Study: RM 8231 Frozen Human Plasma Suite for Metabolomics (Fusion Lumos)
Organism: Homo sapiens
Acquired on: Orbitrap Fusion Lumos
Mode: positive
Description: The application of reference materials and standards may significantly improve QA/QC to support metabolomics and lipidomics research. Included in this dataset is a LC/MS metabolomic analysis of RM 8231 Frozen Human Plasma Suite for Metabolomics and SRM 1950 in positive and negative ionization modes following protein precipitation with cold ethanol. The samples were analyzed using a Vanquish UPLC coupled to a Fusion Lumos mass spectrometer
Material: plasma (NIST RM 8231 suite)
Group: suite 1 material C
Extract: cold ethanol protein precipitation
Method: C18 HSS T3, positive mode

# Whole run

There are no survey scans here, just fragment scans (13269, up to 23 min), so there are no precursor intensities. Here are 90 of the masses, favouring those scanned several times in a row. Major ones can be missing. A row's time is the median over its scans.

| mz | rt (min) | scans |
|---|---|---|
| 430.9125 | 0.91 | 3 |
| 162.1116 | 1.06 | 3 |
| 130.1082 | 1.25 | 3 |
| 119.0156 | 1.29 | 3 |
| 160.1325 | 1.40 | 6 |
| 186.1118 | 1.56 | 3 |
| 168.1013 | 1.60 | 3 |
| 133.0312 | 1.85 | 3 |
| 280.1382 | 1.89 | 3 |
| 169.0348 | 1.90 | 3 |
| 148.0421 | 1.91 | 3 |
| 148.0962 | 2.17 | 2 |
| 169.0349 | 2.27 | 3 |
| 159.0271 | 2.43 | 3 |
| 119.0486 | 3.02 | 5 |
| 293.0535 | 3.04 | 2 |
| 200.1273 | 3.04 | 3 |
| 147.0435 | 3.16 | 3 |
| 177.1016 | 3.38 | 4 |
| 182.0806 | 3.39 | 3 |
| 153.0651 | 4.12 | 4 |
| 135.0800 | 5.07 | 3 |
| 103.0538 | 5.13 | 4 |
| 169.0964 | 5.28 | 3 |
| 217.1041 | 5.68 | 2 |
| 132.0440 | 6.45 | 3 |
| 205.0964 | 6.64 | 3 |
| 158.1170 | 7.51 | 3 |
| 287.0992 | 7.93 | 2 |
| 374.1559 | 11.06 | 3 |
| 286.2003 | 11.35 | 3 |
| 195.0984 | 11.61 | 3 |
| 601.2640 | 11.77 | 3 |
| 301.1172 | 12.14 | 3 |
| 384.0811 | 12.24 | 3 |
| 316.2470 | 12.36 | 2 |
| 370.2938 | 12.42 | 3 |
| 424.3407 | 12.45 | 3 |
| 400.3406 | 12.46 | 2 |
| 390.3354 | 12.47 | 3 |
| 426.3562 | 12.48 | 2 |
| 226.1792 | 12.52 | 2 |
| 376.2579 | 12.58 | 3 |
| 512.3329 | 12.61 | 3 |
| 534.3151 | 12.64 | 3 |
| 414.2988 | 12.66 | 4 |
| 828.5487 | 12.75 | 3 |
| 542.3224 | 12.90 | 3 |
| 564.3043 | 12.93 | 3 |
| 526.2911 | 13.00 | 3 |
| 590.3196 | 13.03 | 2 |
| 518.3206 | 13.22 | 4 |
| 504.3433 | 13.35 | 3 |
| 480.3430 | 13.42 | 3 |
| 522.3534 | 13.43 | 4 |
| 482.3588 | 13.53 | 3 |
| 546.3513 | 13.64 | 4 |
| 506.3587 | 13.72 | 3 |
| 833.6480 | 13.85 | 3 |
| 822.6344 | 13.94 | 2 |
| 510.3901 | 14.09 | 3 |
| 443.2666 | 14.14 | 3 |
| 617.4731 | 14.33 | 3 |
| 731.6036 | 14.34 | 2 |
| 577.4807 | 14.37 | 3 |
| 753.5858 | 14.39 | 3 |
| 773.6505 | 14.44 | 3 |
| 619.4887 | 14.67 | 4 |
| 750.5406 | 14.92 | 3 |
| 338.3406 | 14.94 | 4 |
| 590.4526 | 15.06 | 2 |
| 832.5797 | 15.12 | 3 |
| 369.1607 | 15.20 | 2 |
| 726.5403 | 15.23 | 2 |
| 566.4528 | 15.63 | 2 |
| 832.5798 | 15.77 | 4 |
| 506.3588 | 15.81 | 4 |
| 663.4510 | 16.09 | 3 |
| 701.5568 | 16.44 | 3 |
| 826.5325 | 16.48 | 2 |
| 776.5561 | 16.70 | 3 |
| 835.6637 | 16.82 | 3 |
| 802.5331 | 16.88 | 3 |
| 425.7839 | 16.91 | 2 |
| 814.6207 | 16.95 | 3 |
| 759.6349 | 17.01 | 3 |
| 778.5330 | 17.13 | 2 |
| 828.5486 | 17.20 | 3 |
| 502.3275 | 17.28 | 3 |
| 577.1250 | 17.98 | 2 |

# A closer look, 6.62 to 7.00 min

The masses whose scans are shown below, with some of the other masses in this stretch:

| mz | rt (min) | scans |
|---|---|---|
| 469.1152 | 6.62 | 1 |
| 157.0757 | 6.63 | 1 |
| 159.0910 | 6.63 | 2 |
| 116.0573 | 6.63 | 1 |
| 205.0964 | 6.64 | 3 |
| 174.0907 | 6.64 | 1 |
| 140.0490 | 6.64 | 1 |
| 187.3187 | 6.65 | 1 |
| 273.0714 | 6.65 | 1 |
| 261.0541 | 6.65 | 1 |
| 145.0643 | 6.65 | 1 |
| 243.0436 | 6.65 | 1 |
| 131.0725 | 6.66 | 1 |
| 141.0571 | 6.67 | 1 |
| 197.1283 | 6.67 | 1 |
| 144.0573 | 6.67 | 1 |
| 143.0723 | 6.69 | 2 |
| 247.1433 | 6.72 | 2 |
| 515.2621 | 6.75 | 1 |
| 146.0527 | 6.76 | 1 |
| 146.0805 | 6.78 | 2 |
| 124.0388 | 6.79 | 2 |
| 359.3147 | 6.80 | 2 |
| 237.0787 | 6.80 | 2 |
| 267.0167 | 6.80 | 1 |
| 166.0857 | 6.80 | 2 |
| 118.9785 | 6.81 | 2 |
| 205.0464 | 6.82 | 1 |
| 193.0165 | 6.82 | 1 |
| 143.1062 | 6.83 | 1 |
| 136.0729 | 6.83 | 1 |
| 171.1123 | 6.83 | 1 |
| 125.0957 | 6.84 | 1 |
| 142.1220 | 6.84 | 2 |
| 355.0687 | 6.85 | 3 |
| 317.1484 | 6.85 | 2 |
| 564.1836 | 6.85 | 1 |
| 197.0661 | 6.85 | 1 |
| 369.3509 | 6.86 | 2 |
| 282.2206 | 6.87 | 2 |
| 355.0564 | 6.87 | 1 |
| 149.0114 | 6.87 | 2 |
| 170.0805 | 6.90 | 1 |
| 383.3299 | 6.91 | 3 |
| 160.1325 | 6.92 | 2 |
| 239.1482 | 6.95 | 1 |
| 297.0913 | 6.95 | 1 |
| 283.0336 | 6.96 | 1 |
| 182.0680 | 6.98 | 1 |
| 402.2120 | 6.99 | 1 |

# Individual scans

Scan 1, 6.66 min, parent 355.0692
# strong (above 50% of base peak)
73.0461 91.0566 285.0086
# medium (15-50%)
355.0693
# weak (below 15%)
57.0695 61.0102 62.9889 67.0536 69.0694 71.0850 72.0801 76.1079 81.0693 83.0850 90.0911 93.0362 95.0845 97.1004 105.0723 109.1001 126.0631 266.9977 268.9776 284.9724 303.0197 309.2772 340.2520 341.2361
Likely siloxane background ion.

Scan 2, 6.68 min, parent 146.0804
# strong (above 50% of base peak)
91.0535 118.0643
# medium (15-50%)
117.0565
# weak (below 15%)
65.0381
Best ion formula, uncertain: C6H12NO3+. A better scan would help confirm this. Much of the strong signal is not assigned to this ion.

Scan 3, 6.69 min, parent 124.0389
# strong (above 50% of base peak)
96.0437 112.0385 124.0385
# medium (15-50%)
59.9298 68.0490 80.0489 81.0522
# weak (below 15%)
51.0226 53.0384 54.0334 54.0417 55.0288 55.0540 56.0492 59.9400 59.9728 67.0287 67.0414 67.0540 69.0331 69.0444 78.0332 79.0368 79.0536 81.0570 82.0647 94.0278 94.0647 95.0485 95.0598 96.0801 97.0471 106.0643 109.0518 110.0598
C6H6NO2+; most likely C6H5NO2 as [M+H]+. No structure assigned.
Peak assignments: 53.0384 = C4H5+ (C2HNO2 lost) | 68.0490 = C4H6N+ (C2O2 lost) | 78.0332 = C5H4N+ (CH2O2 lost) | 80.0489 = C5H6N+ (CO2 lost) | 96.0437 = C5H6NO+ (CO lost) | 124.0385 = precursor

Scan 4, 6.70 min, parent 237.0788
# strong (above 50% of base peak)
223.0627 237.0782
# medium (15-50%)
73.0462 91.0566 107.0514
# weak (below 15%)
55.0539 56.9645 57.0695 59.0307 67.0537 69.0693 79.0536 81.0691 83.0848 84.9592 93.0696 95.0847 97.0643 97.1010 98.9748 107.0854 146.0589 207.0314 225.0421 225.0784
Likely siloxane background ion.

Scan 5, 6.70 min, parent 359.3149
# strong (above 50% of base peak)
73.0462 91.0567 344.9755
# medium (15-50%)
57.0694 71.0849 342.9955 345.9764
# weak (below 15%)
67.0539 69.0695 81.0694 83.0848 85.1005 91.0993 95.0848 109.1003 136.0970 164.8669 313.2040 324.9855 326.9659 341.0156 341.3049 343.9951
Ion formula C21H43O4+; adduct and structure open. Much of the strong signal is not assigned to this ion.

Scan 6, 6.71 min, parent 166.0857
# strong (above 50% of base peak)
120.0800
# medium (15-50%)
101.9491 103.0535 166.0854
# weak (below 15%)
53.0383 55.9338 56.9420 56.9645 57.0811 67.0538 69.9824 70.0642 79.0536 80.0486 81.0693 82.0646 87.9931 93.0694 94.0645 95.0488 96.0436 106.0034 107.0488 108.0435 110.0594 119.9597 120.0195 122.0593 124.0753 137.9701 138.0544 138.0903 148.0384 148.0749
[M+H]+ of C9H11NO2; best candidate, uncertain: Phenylalanine, NC(Cc1ccccc1)C(=O)O.
Peak assignments: 79.0536 = C6H7+ (C3H5NO2 lost) | 93.0694 = C7H9+ (C2H3NO2 lost) | 96.0436 = C5H6NO+ (C4H6O lost) | 103.0535 = C8H7+ (CH5NO2 lost) | 108.0435 = C6H6NO+ (C3H6O lost) | 120.0800 = C8H10N+ (CH2O2 lost) | 138.0544 = C7H8NO2+ (C2H4 lost) | 148.0749 = C9H10NO+ (H2O lost) | 166.0854 = precursor
Chance of each structure for C9H11NO2 [M+H]+: Phenylalanine, NC(Cc1ccccc1)C(=O)O: 59% | other: 41%

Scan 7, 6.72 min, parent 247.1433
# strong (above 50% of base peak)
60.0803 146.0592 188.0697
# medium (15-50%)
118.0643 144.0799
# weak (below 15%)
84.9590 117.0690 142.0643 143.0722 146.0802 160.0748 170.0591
[M+H]+ of Hypaphorine (C14H18N2O2); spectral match. c1ccc2c(CC(C(=O)[O-])[N+](C)(C)C)c[nH]c2c1 Stereochemistry is not determined.
Peak assignments: 60.0803 = C3H10N+ protonated trimethylamine | 118.0643 = C8H8N+ | 144.0799 = C10H10N+ | 146.0592 = C9H8NO+ | 170.0591 = C11H8NO+ | 188.0697 = C11H10NO2+ (C3H9N lost)

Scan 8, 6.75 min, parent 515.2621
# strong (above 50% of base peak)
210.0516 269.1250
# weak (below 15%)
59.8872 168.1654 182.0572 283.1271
Elutes with scan 7, and the two masses fit one molecule, C14H18N2O2, as [M+H]+ there and [2M+Na]+ here. So this ion is probably C28H36N4NaO4+.
Peak assignments: 210.0516 = C11H9NNaO2+ | 269.1250 = C14H18N2NaO2+

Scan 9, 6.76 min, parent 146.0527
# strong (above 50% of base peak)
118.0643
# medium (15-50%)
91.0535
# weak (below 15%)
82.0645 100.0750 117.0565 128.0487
Formula: undetermined. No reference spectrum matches.

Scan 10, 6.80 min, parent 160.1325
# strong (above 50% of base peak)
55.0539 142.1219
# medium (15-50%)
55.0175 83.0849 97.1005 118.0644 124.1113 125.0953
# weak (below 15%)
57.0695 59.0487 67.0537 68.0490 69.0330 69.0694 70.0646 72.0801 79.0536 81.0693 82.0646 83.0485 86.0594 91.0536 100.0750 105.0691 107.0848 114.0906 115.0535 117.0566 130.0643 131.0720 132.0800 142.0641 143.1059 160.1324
[M+H]+, C8H17NO2, CC(C)CC(CN)CC(=O)O, Pregabalin [level 2].
Peak assignments: 55.0175 = C3H3O+ | 55.0539 = C4H7+ | 57.0695 = C4H9+ | 59.0487 = C3H7O+ | 67.0537 = C5H7+ | 68.0490 = C4H6N+ | 69.0330 = C4H5O+ | 69.0694 = C5H9+ (C3H9NO2 lost) | 79.0536 = C6H7+ | 81.0693 = C6H9+ | 82.0646 = C5H8N+ | 83.0849 = C6H11+ (C2H7NO2 lost) | 97.1005 = C7H13+ (CH5NO2 lost) | 107.0848 = C8H11+ (2 H2O + NH3 lost) | 124.1113 = C8H14N+ (2 H2O lost) | 125.0953 = C8H13O+ (H2O + NH3 lost) | 142.1219 = C8H16NO+ (H2O lost) | 143.1059 = C8H15O2+ (NH3 lost) | 160.1324 = precursor

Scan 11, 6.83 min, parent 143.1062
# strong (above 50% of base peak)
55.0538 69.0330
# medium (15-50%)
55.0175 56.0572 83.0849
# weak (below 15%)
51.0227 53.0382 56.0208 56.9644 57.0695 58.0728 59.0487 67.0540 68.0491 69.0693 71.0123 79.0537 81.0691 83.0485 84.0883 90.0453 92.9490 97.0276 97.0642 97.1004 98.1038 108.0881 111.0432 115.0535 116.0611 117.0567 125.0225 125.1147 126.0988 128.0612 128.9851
C8H15O2+; most likely C8H14O2 as [M+H]+. No structure assigned.
Peak assignments: 53.0382 = C4H5+ (C4H10O2 lost) | 55.0175 = C3H3O+ (C5H12O lost) | 55.0538 = C4H7+ (C4H8O2 lost) | 57.0695 = C4H9+ (C4H6O2 lost) | 59.0487 = C3H7O+ (C5H8O lost) | 69.0330 = C4H5O+ (C4H10O lost) | 69.0693 = C5H9+ (C3H6O2 lost) | 83.0485 = C5H7O+ (C3H8O lost) | 83.0849 = C6H11+ (C2H4O2 lost) | 97.1004 = C7H13+ (CH2O2 lost)

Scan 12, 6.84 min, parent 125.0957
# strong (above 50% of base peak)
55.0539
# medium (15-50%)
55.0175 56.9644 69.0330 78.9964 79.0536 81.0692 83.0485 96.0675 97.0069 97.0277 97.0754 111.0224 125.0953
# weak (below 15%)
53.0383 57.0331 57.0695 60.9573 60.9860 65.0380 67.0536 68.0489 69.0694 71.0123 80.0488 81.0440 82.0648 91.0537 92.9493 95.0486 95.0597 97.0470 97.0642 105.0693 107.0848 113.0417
Ion formula C8H13O+; adduct and structure open. May be an in-source fragment.
Peak assignments: 53.0383 = C4H5+ (C4H8O lost) | 55.0175 = C3H3O+ (C5H10 lost) | 55.0539 = C4H7+ (C4H6O lost) | 57.0331 = C3H5O+ (C5H8 lost) | 57.0695 = C4H9+ (C4H4O lost) | 65.0380 = C5H5+ (C3H8O lost) | 67.0536 = C5H7+ (C3H6O lost) | 69.0330 = C4H5O+ (C4H8 lost) | 69.0694 = C5H9+ (C3H4O lost) | 79.0536 = C6H7+ (C2H6O lost) | 81.0692 = C6H9+ (C2H4O lost) | 83.0485 = C5H7O+ (C3H6 lost) | 91.0537 = C7H7+ | 95.0486 = C6H7O+ (C2H6 lost) | 97.0642 = C6H9O+ (C2H4 lost) | 107.0848 = C8H11+ (H2O lost) | 125.0953 = precursor

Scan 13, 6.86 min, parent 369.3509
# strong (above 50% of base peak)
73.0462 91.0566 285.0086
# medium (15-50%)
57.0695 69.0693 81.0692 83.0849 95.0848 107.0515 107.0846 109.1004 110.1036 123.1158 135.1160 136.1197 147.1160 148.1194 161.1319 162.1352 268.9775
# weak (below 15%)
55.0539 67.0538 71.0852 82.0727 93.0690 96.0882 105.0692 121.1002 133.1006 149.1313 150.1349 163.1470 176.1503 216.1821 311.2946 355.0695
Ion formula C27H45+; adduct and structure open. A better scan would help confirm this. Much of the strong signal is not assigned to this ion.

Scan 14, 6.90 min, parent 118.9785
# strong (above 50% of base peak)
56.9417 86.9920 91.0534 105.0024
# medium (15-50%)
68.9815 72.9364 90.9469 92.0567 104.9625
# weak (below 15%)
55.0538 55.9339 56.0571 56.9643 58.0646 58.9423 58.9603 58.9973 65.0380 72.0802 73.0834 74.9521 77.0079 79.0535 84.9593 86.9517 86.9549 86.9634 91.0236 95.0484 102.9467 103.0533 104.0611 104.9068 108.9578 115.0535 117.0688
Likely iron adduct ion: FeC2H7O2+.

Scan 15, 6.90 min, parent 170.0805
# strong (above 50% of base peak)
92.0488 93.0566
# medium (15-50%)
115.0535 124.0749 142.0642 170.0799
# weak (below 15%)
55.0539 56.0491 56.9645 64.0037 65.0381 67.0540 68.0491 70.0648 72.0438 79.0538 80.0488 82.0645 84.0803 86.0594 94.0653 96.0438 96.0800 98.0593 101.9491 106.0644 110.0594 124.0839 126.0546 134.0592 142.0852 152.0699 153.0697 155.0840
C8H12NO3+; most likely C8H11NO3 as [M+H]+. No structure assigned.
Peak assignments: 55.0539 = C4H7+ | 56.0491 = C3H6N+ | 65.0381 = C5H5+ | 68.0491 = C4H6N+ | 70.0648 = C4H8N+ | 72.0438 = C3H6NO+ (C5H6O2 lost) | 79.0538 = C6H7+ (C2H5NO3 lost) | 80.0488 = C5H6N+ (C3H6O3 lost) | 82.0645 = C5H8N+ (C3H4O3 lost) | 84.0803 = C5H10N+ (C3H2O3 lost) | 86.0594 = C4H8NO+ (C4H4O2 lost) | 92.0488 = C6H6N+ (C2H6O3 lost) | 93.0566 = C6H7N+• | 96.0438 = C5H6NO+ (C3H6O2 lost) | 96.0800 = C6H10N+ (C2H2O3 lost) | 98.0593 = C5H8NO+ (C3H4O2 lost) | 106.0644 = C7H8N+ (CH2O2 + H2O lost) | 110.0594 = C6H8NO+ (C2H4O2 lost) | 124.0749 = C7H10NO+ (CH2O2 lost) | 126.0546 = C6H8NO2+ (C2H4O lost) | 134.0592 = C8H8NO+ (2 H2O lost) | 142.0852 = C7H12NO2+ (CO lost) | 152.0699 = C8H10NO2+ (H2O lost) | 170.0799 = precursor
Chance of each structure for C8H11NO3 [M+H]+: pyridoxine, Cc1ncc(CO)c(CO)c1O: 12% | 2-hydroxy-1-[1-(2-hydroxyethyl)pyrrol-2-yl]ethanone, O=C(CO)c1cccn1CCO: 6% | 7-(hydroxymethyl)-2,3-dihydro-1H-pyrrolizine-1,2-diol, OCc1ccn2c1C(O)C(O)C2: 4% | other: 78%

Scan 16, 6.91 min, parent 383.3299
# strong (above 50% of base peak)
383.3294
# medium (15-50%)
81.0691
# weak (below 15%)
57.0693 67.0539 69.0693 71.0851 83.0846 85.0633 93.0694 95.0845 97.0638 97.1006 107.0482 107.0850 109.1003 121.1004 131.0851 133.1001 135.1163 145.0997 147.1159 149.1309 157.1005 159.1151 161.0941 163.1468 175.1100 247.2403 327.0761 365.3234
Tentatively 3,5-cholestadien-7-one, CC(C)CCCC(C)C1CCC2C3C(=O)C=C4C=CCCC4(C)C3CCC12C or a related isomer (C27H42O, [M+H]+).
Peak assignments: 57.0693 = C4H9+ | 67.0539 = C5H7+ | 69.0693 = C5H9+ | 71.0851 = C5H11+ | 81.0691 = C6H9+ | 83.0846 = C6H11+ | 85.0633 = C5H9O+ | 93.0694 = C7H9+ | 95.0845 = C7H11+ | 97.0638 = C6H9O+ | 97.1006 = C7H13+ | 107.0482 = C7H7O+ | 107.0850 = C8H11+ | 109.1003 = C8H13+ | 121.1004 = C9H13+ | 131.0851 = C10H11+ | 133.1001 = C10H13+ | 135.1163 = C10H15+ | 145.0997 = C11H13+ | 147.1159 = C11H15+ | 149.1309 = C11H17+ | 157.1005 = C12H13+ | 159.1151 = C12H15+ | 161.0941 = C11H13O+ | 163.1468 = C12H19+ | 175.1100 = C12H15O+ | 247.2403 = C18H31+ | 383.3294 = precursor
Chance of each structure for C27H42O [M+H]+: 3,5-cholestadien-7-one, CC(C)CCCC(C)C1CCC2C3C(=O)C=C4C=CCCC4(C)C3CCC12C: 41% | CC(C)CCCC(C)C1CCC2C3=CC=C4CC(=O)CCC4(C)C3CCC21C: 20% | CC(C)CCCC(C)C1CCC2C3=CC(=O)C4CC=CCC4(C)C3CCC21C: 6% | other: 33%

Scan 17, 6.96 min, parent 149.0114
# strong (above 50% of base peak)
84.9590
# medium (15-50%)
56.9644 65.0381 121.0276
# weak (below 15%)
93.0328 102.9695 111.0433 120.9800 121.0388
Likely calcium adduct ion: CaC3H9O4+. A better scan would help confirm this.

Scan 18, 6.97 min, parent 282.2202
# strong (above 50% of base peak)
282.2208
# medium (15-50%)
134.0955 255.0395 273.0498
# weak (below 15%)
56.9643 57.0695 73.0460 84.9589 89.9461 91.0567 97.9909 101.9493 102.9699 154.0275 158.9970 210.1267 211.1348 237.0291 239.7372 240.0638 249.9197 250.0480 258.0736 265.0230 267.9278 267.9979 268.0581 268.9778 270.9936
Ion formula C20H28N+; adduct and structure open. A better scan would help confirm this.

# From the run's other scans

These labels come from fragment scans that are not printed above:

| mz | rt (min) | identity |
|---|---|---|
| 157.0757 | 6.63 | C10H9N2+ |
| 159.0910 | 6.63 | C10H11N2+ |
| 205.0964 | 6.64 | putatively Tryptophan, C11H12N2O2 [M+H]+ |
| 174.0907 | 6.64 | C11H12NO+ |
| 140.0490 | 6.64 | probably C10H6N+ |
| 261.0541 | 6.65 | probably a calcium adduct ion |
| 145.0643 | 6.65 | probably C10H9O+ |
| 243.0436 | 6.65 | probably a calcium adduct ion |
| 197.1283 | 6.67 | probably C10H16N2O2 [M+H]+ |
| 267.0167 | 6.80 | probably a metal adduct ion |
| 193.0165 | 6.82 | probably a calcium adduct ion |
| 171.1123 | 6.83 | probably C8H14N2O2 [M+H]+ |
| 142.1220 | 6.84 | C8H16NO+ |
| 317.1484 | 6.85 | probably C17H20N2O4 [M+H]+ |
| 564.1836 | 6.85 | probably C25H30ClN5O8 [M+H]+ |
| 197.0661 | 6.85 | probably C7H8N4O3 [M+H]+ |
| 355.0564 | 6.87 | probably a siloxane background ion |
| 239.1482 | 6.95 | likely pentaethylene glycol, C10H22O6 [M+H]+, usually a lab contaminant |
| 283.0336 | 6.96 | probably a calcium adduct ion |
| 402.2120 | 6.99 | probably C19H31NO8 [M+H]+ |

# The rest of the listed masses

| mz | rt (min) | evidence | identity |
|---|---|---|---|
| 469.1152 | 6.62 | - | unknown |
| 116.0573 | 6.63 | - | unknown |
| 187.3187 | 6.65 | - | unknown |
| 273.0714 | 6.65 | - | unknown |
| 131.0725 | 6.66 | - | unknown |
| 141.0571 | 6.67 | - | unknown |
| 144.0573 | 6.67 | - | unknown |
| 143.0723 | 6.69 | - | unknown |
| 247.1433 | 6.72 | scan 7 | putatively Hypaphorine, C14H18N2O2 [M+H]+ |
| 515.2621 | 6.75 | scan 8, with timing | probably [2M+Na]+ of the molecule that gives 247.1433 (putatively Hypaphorine) |
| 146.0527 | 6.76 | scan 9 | unknown |
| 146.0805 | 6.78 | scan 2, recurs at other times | tentatively C6H12NO3+ (the spectrum may be mixed) (perhaps background, or a peak's tail) |
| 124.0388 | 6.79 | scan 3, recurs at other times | probably C6H5NO2 [M+H]+ (perhaps background, or a peak's tail) |
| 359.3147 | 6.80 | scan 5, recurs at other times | probably C21H43O4+ (the spectrum may be mixed) (perhaps background, or a peak's tail) |
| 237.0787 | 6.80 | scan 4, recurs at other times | probably a siloxane background ion (perhaps background, or a peak's tail) |
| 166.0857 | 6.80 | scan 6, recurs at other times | tentatively Phenylalanine, C9H11NO2 [M+H]+ (perhaps background, or a peak's tail) |
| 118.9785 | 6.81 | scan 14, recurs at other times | probably an iron adduct ion (perhaps background, or a peak's tail) |
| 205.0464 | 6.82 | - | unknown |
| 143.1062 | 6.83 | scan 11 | probably C8H14O2 [M+H]+ |
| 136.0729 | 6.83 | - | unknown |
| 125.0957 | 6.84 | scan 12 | C8H13O+ |
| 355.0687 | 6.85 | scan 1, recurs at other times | probably a siloxane background ion (perhaps background, or a peak's tail) |
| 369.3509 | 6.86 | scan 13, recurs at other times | probably C27H45+ (the spectrum may be mixed) (perhaps background, or a peak's tail) |
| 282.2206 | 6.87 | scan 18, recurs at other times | probably C20H28N+ (perhaps background, or a peak's tail) |
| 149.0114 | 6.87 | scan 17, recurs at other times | probably a calcium adduct ion (perhaps background, or a peak's tail) |
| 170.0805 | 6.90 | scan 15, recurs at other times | probably C8H11NO3 [M+H]+ (perhaps background, or a peak's tail) |
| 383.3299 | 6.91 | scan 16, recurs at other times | tentatively 3,5-cholestadien-7-one or an isomer, C27H42O [M+H]+ (perhaps background, or a peak's tail) |
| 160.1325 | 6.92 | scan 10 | putatively Pregabalin, C8H17NO2 [M+H]+ |
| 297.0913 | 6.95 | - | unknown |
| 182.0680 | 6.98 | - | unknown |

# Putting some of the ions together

- At 6.72 min, 2 masses probably come from one molecule, putatively Hypaphorine (C14H18N2O2): 247.1433 [M+H]+ and 515.2621 [2M+Na]+.